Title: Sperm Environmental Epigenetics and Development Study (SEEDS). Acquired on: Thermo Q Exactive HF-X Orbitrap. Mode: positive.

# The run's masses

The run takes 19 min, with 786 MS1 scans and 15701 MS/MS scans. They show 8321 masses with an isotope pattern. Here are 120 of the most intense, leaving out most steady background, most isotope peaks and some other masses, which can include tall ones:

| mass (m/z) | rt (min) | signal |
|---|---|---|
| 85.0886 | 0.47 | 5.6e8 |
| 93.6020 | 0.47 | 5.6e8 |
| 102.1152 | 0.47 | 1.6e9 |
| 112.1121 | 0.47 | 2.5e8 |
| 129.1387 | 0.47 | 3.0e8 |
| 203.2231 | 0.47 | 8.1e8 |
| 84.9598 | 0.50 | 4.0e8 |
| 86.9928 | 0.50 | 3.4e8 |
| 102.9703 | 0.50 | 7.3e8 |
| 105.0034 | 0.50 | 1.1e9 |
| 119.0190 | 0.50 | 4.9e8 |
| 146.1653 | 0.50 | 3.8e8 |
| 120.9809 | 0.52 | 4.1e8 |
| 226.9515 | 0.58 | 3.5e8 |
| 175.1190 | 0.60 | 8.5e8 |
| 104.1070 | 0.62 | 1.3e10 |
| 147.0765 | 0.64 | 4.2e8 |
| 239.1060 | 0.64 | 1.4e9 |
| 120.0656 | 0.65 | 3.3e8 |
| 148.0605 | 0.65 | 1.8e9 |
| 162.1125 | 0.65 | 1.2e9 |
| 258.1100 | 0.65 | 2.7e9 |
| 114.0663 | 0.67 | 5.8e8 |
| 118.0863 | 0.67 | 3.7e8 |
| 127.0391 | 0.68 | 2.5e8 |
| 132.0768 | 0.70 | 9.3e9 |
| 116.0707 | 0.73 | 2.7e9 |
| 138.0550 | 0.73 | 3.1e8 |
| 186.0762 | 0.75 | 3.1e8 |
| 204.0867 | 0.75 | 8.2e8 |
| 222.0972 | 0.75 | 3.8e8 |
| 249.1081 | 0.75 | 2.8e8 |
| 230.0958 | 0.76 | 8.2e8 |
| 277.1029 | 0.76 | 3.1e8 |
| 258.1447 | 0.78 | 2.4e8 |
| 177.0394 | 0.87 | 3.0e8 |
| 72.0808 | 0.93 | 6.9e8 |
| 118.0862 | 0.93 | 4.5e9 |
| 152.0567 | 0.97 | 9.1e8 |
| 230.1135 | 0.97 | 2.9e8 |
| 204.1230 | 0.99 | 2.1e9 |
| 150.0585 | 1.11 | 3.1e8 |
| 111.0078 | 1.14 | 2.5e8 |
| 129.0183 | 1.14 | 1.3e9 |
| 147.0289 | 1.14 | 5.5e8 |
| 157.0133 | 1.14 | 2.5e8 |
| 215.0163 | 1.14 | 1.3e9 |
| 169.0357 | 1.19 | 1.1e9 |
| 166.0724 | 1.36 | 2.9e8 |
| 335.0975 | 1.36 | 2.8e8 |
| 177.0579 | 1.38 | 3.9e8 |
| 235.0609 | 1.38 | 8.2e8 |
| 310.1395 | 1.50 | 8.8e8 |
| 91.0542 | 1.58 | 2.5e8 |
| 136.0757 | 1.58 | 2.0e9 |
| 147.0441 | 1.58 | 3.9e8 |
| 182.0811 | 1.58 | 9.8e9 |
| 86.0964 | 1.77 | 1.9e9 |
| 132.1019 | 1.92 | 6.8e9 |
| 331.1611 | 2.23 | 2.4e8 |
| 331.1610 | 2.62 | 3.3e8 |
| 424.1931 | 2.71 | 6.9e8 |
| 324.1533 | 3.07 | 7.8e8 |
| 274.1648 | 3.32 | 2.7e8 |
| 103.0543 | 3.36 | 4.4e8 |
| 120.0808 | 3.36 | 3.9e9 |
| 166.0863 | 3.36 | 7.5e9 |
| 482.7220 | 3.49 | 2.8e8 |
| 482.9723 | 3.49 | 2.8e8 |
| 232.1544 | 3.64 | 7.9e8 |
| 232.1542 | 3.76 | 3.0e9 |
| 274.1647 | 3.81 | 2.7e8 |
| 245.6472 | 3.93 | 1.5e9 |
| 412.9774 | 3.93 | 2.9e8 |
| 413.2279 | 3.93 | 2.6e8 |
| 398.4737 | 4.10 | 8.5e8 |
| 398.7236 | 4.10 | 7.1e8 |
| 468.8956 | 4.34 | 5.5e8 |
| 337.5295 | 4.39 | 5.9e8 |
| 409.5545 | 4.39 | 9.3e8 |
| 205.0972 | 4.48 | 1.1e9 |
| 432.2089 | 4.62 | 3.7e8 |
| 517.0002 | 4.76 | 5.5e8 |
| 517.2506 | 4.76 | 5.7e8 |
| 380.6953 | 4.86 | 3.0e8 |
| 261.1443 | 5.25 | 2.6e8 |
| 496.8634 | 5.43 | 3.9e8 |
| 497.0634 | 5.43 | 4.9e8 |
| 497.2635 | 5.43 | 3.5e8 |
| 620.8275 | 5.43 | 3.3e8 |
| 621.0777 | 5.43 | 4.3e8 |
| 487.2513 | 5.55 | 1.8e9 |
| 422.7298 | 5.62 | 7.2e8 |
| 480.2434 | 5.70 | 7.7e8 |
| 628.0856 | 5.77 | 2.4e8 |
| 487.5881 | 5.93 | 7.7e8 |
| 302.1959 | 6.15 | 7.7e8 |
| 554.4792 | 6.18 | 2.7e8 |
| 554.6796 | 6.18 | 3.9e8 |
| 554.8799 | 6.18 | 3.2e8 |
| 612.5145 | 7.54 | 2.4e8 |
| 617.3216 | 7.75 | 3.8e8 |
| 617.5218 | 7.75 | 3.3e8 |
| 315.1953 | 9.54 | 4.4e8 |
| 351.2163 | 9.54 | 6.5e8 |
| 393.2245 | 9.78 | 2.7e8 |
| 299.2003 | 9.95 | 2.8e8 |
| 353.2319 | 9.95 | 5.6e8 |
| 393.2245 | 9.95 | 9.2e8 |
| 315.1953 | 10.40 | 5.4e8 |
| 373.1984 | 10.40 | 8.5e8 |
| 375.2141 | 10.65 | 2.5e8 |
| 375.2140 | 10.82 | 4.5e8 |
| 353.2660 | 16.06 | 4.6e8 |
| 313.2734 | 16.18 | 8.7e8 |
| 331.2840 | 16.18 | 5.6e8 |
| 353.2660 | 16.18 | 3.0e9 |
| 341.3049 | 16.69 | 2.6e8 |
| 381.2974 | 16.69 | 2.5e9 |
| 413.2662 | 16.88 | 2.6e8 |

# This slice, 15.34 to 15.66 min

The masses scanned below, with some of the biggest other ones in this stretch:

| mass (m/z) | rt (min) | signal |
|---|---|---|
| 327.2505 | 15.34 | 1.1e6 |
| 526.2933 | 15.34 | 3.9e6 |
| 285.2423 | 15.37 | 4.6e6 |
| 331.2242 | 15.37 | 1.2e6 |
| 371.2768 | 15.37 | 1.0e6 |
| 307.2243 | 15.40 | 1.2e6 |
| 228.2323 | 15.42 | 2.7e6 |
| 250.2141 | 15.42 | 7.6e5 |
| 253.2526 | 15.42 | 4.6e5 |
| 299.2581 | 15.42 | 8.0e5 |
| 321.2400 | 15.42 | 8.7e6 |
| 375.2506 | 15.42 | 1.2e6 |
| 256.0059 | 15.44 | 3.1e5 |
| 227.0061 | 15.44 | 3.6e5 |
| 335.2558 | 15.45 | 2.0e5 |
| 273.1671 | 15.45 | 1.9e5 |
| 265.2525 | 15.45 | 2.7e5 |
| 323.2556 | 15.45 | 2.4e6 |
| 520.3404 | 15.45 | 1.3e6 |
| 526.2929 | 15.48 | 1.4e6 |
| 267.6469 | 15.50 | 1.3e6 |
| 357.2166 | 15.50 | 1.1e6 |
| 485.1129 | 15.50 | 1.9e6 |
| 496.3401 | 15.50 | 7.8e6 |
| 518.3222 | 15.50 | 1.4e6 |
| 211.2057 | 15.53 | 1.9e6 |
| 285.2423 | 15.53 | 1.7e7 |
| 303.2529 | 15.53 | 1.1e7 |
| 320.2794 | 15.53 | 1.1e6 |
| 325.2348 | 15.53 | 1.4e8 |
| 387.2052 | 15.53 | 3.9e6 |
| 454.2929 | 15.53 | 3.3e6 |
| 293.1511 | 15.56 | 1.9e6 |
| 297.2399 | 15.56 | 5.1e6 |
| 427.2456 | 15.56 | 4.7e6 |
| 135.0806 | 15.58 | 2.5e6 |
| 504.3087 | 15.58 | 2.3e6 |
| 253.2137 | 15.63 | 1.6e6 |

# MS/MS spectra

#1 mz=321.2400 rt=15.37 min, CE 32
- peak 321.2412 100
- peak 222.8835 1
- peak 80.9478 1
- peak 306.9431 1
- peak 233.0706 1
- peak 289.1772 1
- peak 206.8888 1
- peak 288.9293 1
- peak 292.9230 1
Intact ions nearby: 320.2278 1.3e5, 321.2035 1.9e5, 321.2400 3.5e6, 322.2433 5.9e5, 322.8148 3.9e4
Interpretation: Composition C18H34NaO3+; not identified further. Another ion of the same compound would help confirm this.

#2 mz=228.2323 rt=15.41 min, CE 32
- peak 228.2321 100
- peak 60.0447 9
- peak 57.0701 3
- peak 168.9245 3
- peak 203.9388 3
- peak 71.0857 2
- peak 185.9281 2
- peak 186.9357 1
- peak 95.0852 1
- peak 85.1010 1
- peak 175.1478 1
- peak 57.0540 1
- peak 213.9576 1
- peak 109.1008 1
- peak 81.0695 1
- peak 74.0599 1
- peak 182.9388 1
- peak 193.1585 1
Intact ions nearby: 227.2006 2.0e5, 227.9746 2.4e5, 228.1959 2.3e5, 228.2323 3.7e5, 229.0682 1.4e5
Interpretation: Ion C14H30NO+, likely [M+H]+ of C14H29NO; structure open. Confidence 0.98.
Chance of each structure for C14H29NO [M+H]+:
  N-dodecylacetamide, CCCCCCCCCCCCNC(C)=O (33%)
  other (67%)
Fragment ions:
  57.0701 C4H9+
  60.0447 C2H6NO+
  71.0857 C5H11+
  74.0599 C3H8NO+
  81.0695 C6H9+
  85.1010 C6H13+
  95.0852 C7H11+
  109.1008 C8H13+
  228.2321 precursor

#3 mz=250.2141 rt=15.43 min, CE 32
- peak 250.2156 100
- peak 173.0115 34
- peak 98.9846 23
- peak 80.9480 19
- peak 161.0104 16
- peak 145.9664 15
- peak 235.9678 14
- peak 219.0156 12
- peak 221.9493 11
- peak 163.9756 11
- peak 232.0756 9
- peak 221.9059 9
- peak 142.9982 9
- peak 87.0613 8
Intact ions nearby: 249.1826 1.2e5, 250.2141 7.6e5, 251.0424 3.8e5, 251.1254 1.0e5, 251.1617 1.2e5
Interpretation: Comes out with scan 2, and the two masses fit one molecule, C14H29NO, as [M+H]+ there and [M+Na]+ here. That would make the ion C14H29NNaO+.

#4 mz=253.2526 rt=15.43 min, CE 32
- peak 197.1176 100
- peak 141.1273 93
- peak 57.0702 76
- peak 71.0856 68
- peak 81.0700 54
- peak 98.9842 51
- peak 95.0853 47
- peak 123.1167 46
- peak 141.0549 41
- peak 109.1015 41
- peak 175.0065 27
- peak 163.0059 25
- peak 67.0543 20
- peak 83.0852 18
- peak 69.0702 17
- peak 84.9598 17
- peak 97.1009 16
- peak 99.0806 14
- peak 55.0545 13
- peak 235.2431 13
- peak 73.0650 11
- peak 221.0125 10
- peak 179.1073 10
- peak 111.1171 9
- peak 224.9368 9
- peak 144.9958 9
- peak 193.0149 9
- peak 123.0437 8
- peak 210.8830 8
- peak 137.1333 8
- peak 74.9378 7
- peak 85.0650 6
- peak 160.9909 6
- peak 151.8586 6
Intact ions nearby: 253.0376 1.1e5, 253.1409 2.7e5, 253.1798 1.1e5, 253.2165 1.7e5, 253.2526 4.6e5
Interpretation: Low-mass fragments fit 141.1273 C9H17O+, 123.1167 C9H15+, 111.1171 C8H15+, 109.1015 C8H13+, 99.0806 C6H11O+, 97.1009 C7H13+, 95.0853 C7H11+, 85.0650 C5H9O+, 83.0852 C6H11+, 81.0700 C6H9+, 73.0650 C4H9O+, 71.0856 C5H11+, 69.0702 C5H9+, 67.0543 C5H7+, 57.0702 C4H9+, 55.0545 C4H7+. The spectrum may be mixed.

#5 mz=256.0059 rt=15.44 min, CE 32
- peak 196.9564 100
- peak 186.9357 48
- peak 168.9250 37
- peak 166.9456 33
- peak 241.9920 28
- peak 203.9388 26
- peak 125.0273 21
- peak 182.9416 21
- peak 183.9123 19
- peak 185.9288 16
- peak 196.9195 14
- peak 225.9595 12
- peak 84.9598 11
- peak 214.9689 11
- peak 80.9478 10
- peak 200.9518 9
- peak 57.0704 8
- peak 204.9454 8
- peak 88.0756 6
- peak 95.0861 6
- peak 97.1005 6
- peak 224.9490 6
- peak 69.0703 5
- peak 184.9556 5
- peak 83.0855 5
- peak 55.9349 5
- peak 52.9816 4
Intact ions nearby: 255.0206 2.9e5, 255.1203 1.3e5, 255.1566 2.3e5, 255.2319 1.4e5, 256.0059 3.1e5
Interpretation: Reads as inorganic or metal-containing ion. Confidence 0.80.

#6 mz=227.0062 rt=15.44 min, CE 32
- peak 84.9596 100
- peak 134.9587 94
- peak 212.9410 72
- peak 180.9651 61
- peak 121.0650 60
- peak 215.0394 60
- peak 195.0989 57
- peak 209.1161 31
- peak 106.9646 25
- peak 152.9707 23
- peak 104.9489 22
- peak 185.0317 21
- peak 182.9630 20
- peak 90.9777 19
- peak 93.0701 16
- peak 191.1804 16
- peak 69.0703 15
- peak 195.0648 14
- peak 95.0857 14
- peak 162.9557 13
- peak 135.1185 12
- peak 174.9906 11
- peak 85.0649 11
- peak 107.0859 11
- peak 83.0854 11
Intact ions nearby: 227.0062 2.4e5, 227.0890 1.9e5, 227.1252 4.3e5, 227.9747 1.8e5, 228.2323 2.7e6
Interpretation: Precursor loses C2H6O to 180.9651. The spectrum may be mixed.

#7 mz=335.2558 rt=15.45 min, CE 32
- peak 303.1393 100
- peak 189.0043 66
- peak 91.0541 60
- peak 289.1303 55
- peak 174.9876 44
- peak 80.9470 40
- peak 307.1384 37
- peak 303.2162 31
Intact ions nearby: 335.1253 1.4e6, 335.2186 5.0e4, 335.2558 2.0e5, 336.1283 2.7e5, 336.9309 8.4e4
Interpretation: Composition C19H36NaO3+; not identified further. Another ion of the same compound would help confirm this. The spectrum may be mixed.

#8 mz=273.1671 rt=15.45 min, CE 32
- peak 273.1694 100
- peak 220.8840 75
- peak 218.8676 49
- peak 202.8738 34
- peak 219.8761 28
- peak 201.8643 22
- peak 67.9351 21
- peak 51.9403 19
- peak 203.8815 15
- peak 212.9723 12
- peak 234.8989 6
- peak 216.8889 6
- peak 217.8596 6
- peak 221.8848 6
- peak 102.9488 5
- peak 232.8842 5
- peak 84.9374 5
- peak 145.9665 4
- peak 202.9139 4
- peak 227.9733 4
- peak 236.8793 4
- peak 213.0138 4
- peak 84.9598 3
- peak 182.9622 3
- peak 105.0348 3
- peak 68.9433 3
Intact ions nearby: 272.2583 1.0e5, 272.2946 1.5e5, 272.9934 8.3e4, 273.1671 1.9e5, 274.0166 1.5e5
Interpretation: Reads as inorganic or metal-containing ion. Confidence 0.80. The spectrum may be mixed.

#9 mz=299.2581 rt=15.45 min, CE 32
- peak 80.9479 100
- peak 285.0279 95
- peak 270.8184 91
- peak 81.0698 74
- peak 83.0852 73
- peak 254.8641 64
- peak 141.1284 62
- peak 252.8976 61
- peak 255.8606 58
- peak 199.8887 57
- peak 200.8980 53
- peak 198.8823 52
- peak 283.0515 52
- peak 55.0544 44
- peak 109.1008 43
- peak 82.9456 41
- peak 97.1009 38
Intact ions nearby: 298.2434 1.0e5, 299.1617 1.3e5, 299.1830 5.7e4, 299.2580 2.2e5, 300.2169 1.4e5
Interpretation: Tentative composition C18H35O3+. Some main peaks are unassigned, so the spectrum may be mixed.

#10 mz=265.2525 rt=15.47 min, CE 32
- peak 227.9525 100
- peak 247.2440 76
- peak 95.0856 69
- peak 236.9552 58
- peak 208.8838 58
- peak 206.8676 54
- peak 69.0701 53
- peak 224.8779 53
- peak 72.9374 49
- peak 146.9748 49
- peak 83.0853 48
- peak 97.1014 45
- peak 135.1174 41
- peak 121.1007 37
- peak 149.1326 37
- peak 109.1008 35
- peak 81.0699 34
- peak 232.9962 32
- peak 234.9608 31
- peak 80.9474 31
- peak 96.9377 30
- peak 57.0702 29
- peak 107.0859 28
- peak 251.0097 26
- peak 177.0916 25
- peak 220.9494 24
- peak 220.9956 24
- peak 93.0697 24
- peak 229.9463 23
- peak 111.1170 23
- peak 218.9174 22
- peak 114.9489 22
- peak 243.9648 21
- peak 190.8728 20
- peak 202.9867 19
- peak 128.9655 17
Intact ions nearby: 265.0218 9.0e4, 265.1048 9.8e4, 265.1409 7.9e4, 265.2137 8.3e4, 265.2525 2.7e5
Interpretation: Low-mass fragments fit 149.1326 C11H17+, 135.1174 C10H15+, 121.1007 C9H13+, 111.1170 C8H15+, 109.1008 C8H13+, 107.0859 C8H11+, 97.1014 C7H13+, 95.0856 C7H11+, 93.0697 C7H9+, 83.0853 C6H11+, 81.0699 C6H9+, 69.0701 C5H9+, 57.0702 C4H9+. The spectrum may be mixed.

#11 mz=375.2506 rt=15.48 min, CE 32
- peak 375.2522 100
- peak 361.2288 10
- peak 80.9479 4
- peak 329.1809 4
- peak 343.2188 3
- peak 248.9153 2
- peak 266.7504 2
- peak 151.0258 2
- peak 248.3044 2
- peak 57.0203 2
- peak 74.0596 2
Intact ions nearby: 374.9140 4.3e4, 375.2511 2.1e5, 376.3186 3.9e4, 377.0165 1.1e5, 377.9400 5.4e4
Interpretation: Composition C21H36NaO4+; not identified further. Another ion of the same compound would help confirm this.

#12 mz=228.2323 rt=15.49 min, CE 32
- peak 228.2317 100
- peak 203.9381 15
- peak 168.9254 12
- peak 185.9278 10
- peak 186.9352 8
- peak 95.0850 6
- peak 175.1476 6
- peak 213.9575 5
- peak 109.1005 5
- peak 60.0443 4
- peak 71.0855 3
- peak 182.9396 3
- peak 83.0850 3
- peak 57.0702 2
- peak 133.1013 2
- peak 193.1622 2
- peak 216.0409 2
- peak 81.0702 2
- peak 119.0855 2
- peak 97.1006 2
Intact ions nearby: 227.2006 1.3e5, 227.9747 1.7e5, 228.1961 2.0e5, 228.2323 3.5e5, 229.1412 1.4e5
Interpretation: Composition C14H30NO+; not identified further. This scan alone may not settle the call. The spectrum may be mixed.

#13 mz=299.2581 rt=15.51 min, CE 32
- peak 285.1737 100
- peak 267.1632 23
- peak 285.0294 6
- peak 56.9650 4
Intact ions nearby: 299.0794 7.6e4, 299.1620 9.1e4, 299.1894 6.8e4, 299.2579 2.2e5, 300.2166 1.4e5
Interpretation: Composition C18H35O3+; not identified further. This scan alone may not settle the call. Some main peaks are unassigned, so the spectrum may be mixed. The spectrum may be mixed.

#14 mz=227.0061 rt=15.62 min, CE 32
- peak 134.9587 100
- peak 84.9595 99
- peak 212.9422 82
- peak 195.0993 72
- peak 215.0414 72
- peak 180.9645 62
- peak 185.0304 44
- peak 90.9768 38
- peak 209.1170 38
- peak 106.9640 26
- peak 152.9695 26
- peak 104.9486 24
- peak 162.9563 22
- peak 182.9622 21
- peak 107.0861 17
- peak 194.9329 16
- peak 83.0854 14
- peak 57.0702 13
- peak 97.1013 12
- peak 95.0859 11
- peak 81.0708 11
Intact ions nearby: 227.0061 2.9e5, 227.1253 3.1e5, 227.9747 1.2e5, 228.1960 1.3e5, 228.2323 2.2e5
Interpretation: Precursor loses C2H6O to 180.9645. The spectrum may be mixed.

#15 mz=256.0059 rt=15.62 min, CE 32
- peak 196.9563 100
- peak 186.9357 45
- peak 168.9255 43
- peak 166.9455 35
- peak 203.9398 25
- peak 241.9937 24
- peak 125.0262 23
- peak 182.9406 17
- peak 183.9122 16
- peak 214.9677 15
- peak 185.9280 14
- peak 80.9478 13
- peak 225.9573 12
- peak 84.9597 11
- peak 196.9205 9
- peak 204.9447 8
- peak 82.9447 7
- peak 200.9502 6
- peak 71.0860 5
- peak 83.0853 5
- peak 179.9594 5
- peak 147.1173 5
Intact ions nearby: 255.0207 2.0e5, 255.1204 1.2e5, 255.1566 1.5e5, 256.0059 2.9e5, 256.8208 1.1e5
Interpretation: Reads as inorganic or metal-containing ion. Confidence 0.80.

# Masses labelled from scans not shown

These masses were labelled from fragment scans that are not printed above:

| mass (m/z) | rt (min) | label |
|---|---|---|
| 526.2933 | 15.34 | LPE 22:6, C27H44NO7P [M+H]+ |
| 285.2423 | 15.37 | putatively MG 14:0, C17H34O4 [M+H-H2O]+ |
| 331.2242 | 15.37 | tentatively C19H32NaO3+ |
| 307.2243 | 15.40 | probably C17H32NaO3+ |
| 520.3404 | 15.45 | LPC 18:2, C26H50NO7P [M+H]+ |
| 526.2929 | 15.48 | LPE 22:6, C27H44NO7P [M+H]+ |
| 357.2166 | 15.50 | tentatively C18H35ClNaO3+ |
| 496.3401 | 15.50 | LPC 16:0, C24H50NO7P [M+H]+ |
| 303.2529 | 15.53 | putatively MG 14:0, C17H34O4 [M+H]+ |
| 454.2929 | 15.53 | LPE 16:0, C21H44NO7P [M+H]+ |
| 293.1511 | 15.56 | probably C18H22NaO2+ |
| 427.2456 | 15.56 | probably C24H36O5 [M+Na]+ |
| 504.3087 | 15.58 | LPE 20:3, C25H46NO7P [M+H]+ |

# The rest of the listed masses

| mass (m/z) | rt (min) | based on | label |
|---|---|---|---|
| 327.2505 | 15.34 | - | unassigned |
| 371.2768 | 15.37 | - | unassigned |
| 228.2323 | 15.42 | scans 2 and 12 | probably C14H29NO [M+H]+ |
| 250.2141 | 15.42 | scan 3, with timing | probably [M+Na]+ of the molecule that gives 228.2323 (C14H29NO) |
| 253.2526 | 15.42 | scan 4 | unassigned |
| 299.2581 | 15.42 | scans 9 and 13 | tentatively C18H35O3+ (the spectrum may be mixed) |
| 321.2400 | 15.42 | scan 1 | probably C18H34NaO3+ |
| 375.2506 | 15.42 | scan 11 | probably C21H36NaO4+ |
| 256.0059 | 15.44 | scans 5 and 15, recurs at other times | probably an inorganic or metal-containing ion (perhaps background, or a peak's tail) |
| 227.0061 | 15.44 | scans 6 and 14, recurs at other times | unassigned (perhaps background, or a peak's tail) |
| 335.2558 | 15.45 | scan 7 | probably C19H36NaO3+ (the spectrum may be mixed) |
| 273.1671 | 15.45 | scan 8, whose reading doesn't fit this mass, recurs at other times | unassigned (perhaps background, or a peak's tail) |
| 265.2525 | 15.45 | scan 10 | unassigned |
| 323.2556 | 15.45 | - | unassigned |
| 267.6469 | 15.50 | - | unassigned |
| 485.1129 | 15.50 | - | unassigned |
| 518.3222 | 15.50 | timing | probably [M+Na]+ of the molecule that gives 496.3401 (LPC 16:0) |
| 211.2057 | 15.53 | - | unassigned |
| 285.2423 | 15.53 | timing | probably [M+H-H2O]+ of the molecule that gives 303.2529 (putatively MG 14:0) |
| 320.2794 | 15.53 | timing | probably [M+NH4]+ of the molecule that gives 303.2529 (putatively MG 14:0) |
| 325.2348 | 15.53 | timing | probably [M+Na]+ of the molecule that gives 303.2529 (putatively MG 14:0) |
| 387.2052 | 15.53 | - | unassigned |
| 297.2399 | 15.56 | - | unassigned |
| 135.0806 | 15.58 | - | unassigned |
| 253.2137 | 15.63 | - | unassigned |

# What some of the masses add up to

- At 15.42 min, 2 masses probably come from one molecule, C14H29NO: 228.2323 [M+H]+ and 250.2141 [M+Na]+.
- At 15.50 min, 2 masses probably come from one molecule, LPC 16:0 (C24H50NO7P): 496.3401 [M+H]+ and 518.3222 [M+Na]+.
- At 15.53 min, 4 masses probably come from one molecule, putatively MG 14:0 (C17H34O4): 303.2529 [M+H]+, 325.2348 [M+Na]+, 320.2794 [M+NH4]+ and 285.2423 [M+H-H2O]+.